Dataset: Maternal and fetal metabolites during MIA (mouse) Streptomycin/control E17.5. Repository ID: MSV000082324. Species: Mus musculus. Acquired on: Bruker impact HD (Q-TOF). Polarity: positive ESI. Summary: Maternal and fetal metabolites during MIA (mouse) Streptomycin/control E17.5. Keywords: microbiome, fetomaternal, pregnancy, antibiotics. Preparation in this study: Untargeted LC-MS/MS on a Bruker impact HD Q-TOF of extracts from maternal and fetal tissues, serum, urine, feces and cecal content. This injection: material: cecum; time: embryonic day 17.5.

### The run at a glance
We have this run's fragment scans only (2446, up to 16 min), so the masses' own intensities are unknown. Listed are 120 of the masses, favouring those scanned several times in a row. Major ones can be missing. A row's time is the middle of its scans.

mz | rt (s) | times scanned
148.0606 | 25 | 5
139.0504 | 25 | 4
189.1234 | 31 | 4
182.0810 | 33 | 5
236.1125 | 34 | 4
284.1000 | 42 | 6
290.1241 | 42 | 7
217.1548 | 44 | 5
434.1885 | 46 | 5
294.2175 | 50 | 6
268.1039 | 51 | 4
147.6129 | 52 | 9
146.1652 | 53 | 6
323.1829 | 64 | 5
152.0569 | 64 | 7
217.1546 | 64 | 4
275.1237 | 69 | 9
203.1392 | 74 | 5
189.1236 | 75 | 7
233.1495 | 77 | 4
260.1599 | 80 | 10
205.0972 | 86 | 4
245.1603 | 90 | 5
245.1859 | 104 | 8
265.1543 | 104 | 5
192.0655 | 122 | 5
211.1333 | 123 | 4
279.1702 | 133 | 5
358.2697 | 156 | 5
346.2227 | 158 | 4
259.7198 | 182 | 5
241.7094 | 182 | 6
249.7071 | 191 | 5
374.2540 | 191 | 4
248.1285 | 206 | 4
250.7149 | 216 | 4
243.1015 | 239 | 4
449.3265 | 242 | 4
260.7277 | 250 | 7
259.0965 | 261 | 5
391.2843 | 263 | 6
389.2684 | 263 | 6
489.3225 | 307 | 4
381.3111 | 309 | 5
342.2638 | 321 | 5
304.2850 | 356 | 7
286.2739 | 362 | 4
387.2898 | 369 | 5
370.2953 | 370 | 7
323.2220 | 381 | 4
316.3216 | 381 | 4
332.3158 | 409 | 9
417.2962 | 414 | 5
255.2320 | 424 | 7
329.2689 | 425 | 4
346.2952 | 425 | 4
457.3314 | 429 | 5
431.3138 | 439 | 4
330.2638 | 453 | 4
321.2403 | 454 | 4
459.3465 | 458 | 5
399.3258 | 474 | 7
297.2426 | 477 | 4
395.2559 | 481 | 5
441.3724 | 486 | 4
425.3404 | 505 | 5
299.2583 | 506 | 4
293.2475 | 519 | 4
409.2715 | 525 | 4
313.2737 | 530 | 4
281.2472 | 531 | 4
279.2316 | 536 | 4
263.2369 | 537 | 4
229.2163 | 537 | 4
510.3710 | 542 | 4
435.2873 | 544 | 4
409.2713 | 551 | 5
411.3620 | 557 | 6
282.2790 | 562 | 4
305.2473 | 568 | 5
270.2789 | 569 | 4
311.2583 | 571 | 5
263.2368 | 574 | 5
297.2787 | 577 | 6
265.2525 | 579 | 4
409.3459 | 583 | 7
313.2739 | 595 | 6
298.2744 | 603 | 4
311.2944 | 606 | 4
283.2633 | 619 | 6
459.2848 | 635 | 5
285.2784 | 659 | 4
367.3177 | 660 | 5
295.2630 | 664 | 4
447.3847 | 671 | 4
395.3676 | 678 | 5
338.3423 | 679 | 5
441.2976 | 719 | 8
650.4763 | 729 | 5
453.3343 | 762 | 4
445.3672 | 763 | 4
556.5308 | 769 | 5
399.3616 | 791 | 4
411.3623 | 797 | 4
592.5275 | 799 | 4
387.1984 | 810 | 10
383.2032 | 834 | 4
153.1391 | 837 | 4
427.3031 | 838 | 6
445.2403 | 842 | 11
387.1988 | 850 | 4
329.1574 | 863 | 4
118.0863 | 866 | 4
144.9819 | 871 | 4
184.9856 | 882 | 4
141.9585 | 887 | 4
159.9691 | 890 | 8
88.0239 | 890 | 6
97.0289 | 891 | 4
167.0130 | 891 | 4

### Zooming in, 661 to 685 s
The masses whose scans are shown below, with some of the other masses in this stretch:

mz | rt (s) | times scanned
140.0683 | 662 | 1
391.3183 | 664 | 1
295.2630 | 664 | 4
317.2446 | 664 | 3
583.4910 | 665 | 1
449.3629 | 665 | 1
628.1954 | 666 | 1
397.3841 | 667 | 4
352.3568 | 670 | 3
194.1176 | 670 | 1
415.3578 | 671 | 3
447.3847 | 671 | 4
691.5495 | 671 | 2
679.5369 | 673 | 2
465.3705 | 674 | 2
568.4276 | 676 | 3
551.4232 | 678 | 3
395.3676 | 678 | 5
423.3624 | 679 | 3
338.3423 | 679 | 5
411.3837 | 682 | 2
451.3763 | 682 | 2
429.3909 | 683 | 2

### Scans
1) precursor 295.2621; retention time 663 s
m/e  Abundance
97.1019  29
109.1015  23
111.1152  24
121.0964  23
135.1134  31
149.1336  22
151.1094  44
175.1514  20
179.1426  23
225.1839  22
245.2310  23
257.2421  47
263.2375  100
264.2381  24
Ion formula probably C19H35O2+.

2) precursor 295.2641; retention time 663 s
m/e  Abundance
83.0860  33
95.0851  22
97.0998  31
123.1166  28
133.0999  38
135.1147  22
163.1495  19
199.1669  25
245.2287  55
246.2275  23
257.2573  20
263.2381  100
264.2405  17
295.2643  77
Ion formula C19H35O2+; adduct and structure open. A better scan would help confirm this.

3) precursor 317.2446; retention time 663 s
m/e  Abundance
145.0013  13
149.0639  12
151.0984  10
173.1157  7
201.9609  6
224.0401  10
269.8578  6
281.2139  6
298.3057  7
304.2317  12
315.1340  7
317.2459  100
Ion formula probably C19H34NaO2+. Another ion of the same compound would help confirm this.

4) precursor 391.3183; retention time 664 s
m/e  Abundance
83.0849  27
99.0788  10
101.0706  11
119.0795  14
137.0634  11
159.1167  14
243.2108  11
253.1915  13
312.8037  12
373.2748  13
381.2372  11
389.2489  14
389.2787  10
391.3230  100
By mass alone: 159.1167 C12H15+, 101.0706 C4H9N2O+, 83.0849 C6H11+. No confident formula. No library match.

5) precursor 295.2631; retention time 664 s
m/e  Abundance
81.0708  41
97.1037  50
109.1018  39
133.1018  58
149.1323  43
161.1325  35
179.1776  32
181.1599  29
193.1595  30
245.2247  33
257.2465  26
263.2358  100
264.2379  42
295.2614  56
By mass alone: 149.1323 C11H17+, 109.1018 C8H13+. No confident formula. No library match.

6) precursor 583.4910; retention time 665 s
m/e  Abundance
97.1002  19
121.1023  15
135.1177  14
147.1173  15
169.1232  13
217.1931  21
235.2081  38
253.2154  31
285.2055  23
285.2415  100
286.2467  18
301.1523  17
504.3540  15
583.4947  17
By mass alone: 147.1173 C11H15+. No confident formula. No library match.

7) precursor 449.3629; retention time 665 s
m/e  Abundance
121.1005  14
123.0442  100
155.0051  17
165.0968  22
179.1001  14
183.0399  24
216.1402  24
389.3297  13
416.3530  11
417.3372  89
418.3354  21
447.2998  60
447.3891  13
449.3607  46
Ion formula probably C28H49O4+.

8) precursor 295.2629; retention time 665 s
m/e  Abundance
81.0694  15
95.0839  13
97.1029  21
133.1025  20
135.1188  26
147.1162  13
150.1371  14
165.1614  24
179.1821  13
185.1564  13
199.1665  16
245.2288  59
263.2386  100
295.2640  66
Ion formula C19H35O2+; adduct and structure open.

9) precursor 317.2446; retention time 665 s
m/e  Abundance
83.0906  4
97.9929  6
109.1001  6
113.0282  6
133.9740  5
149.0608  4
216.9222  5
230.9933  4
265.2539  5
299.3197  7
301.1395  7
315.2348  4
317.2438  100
Ion formula C19H34NaO2+; adduct and structure open. Another ion of the same compound would help confirm this.

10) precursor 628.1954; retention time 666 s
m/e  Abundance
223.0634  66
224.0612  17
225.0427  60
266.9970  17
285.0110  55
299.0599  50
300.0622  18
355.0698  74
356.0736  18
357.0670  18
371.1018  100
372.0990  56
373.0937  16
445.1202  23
Reads as siloxane background ion.

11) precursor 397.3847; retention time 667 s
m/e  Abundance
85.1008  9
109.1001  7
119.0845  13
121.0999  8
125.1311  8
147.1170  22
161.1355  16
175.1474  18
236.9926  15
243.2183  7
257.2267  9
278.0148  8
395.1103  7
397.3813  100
By mass alone: 147.1170 C11H15+, 85.1008 C6H13+. No confident formula. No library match.

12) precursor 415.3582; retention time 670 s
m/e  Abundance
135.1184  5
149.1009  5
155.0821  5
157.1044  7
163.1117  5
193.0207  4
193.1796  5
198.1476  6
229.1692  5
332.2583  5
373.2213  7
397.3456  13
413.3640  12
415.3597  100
Ion formula probably C28H47O2+. A better scan would help confirm this.

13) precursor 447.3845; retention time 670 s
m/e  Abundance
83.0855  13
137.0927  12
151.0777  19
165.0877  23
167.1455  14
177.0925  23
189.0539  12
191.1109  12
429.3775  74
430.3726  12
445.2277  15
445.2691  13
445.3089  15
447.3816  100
Ion formula probably C29H51O3+.

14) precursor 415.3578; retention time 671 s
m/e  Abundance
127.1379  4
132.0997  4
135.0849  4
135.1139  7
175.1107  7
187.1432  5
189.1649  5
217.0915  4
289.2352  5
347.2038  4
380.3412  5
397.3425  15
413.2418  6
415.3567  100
Ion formula probably C28H47O2+. A better scan would help confirm this.

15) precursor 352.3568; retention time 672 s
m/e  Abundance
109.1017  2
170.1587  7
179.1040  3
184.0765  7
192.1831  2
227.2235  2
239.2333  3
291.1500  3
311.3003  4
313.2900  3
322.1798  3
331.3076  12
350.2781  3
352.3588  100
By mass alone: 109.1017 C8H13+. No confident formula. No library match.

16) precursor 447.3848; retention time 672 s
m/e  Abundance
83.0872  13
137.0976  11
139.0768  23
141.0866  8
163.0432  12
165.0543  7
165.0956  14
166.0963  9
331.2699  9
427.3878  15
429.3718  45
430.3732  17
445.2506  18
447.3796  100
No confident formula. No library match.

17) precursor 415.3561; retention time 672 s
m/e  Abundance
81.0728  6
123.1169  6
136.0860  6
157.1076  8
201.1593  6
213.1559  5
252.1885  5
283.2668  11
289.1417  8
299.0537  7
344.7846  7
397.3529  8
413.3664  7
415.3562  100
Ion formula probably C28H47O2+. A better scan would help confirm this.

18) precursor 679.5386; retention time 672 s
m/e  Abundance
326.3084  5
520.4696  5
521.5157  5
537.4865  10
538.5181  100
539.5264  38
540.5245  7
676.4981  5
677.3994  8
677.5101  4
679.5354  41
Probably PE-Cer 34:0;O3, C36H75N2O7P, as [M+H]+.
Peaks:
  537.4865 C34H65O4+
  538.5181 C34H68NO3+ loss of C2H8NO4P
  679.5354 C36H76N2O7P+ precursor

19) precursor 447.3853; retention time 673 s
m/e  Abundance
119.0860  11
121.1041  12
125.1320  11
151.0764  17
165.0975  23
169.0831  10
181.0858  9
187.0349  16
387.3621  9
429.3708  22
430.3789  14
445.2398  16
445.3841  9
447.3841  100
By mass alone: 125.1320 C9H17+, 119.0860 C9H11+. No confident formula. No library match.

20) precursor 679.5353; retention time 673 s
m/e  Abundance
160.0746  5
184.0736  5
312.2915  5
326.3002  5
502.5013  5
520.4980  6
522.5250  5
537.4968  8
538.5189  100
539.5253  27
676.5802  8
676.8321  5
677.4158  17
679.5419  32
Probably PE-Cer 34:0;O3, C36H75N2O7P, as [M+H]+. A better scan would help confirm this.
Peaks:
  184.0736 C5H15NO4P+
  522.5250 C34H68NO2+ loss of C2H8NO5P
  538.5189 C34H68NO3+ loss of C2H8NO4P
  679.5419 C36H76N2O7P+ precursor

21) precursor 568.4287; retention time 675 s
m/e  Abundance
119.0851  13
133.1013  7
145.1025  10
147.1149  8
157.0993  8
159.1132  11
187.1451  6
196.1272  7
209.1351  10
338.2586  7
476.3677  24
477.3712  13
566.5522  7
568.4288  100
By mass alone: 159.1132 C7H15N2O2+, 133.1013 C10H13+, 119.0851 C9H11+. No confident formula. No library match.

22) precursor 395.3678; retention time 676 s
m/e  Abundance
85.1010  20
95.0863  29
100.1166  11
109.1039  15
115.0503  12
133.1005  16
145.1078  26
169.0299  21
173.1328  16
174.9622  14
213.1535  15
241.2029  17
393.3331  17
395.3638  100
By mass alone: 173.1328 C13H17+, 145.1078 C5H13N4O+, 115.0503 C4H7N2O2+, 85.1010 C6H13+. No confident formula. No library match.

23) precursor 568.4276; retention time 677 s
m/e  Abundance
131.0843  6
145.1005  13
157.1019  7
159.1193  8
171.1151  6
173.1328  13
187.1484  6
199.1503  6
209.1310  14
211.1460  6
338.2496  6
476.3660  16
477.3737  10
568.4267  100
By mass alone: 173.1328 C13H17+. No confident formula. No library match.

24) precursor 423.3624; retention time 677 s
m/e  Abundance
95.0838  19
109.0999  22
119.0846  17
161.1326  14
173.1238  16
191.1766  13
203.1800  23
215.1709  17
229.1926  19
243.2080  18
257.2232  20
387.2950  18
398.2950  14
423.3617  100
Ion formula probably C30H47O+. A better scan would help confirm this. Much of the strong signal is not assigned to this ion.

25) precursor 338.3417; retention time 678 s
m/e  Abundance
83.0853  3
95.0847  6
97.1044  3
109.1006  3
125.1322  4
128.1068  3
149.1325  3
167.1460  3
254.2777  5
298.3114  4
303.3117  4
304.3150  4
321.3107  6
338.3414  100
Ion formula probably C22H44NO+.

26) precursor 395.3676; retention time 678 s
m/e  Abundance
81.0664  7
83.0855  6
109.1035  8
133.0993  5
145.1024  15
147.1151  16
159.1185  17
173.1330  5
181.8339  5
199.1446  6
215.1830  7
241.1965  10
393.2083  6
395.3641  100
By mass alone: 173.1330 C13H17+, 83.0855 C6H11+. No confident formula. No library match.

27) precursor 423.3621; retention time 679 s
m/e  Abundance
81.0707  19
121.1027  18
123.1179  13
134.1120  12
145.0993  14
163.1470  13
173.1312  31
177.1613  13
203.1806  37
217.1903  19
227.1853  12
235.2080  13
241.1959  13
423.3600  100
Ion formula probably C30H47O+.

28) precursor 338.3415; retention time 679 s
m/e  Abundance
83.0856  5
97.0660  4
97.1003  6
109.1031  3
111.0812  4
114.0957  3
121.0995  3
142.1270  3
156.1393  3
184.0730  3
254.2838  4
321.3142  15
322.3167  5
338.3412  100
Probably FA 22:1 amide, C22H43NO, as [M+H]+.

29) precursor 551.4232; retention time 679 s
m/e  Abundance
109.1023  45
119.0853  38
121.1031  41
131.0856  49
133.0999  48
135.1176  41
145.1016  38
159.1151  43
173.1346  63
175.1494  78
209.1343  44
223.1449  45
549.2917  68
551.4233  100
Ion formula probably C40H55O+.

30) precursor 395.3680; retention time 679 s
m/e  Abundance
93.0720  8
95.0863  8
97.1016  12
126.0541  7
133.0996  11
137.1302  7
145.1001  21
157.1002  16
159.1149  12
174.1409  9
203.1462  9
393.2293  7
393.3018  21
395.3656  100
Ion formula probably C29H47+. A better scan would help confirm this.

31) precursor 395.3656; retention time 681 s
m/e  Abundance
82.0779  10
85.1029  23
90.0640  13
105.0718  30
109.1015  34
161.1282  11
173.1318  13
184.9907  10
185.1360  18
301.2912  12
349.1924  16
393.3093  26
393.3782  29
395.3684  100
Ion formula probably C29H47+. A better scan would help confirm this.

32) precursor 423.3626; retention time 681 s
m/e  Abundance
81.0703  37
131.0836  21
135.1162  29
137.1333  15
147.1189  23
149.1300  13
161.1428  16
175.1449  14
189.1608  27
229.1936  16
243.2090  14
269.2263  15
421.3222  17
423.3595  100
By mass alone: 81.0703 C6H9+. No confident formula. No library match.

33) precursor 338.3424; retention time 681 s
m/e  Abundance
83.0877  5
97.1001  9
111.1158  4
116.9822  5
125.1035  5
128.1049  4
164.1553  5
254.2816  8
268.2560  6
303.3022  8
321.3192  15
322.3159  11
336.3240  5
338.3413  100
Ion formula C22H44NO+; adduct and structure open. A better scan would help confirm this.

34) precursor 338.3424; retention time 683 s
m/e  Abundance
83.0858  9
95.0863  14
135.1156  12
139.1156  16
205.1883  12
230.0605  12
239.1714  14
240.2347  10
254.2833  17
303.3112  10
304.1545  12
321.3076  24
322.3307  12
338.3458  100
By mass alone: 83.0858 C6H11+. No confident formula. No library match.

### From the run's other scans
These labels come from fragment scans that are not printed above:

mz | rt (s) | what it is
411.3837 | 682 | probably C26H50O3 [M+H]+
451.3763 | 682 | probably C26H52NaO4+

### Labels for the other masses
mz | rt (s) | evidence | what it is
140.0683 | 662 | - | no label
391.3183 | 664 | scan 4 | no label
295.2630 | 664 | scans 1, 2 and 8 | tentatively C19H35O2+
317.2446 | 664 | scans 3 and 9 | tentatively C19H34NaO2+
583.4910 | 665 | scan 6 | no label
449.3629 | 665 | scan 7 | tentatively C28H49O4+
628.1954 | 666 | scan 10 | probably a siloxane background ion
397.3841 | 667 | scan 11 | no label
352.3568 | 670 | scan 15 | no label
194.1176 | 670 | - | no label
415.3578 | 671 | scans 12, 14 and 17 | tentatively C28H47O2+
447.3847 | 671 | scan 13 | tentatively C29H51O3+
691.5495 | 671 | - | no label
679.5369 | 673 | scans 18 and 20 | likely PE-Cer 34:0;O3, C36H75N2O7P [M+H]+
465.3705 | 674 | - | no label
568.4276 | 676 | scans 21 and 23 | no label
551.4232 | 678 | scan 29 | tentatively C40H55O+
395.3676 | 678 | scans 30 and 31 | tentatively C29H47+
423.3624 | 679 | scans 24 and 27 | tentatively C30H47O+ (the spectrum may be mixed)
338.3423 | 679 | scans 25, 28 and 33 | likely FA 22:1 amide, C22H43NO [M+H]+, usually a lab contaminant
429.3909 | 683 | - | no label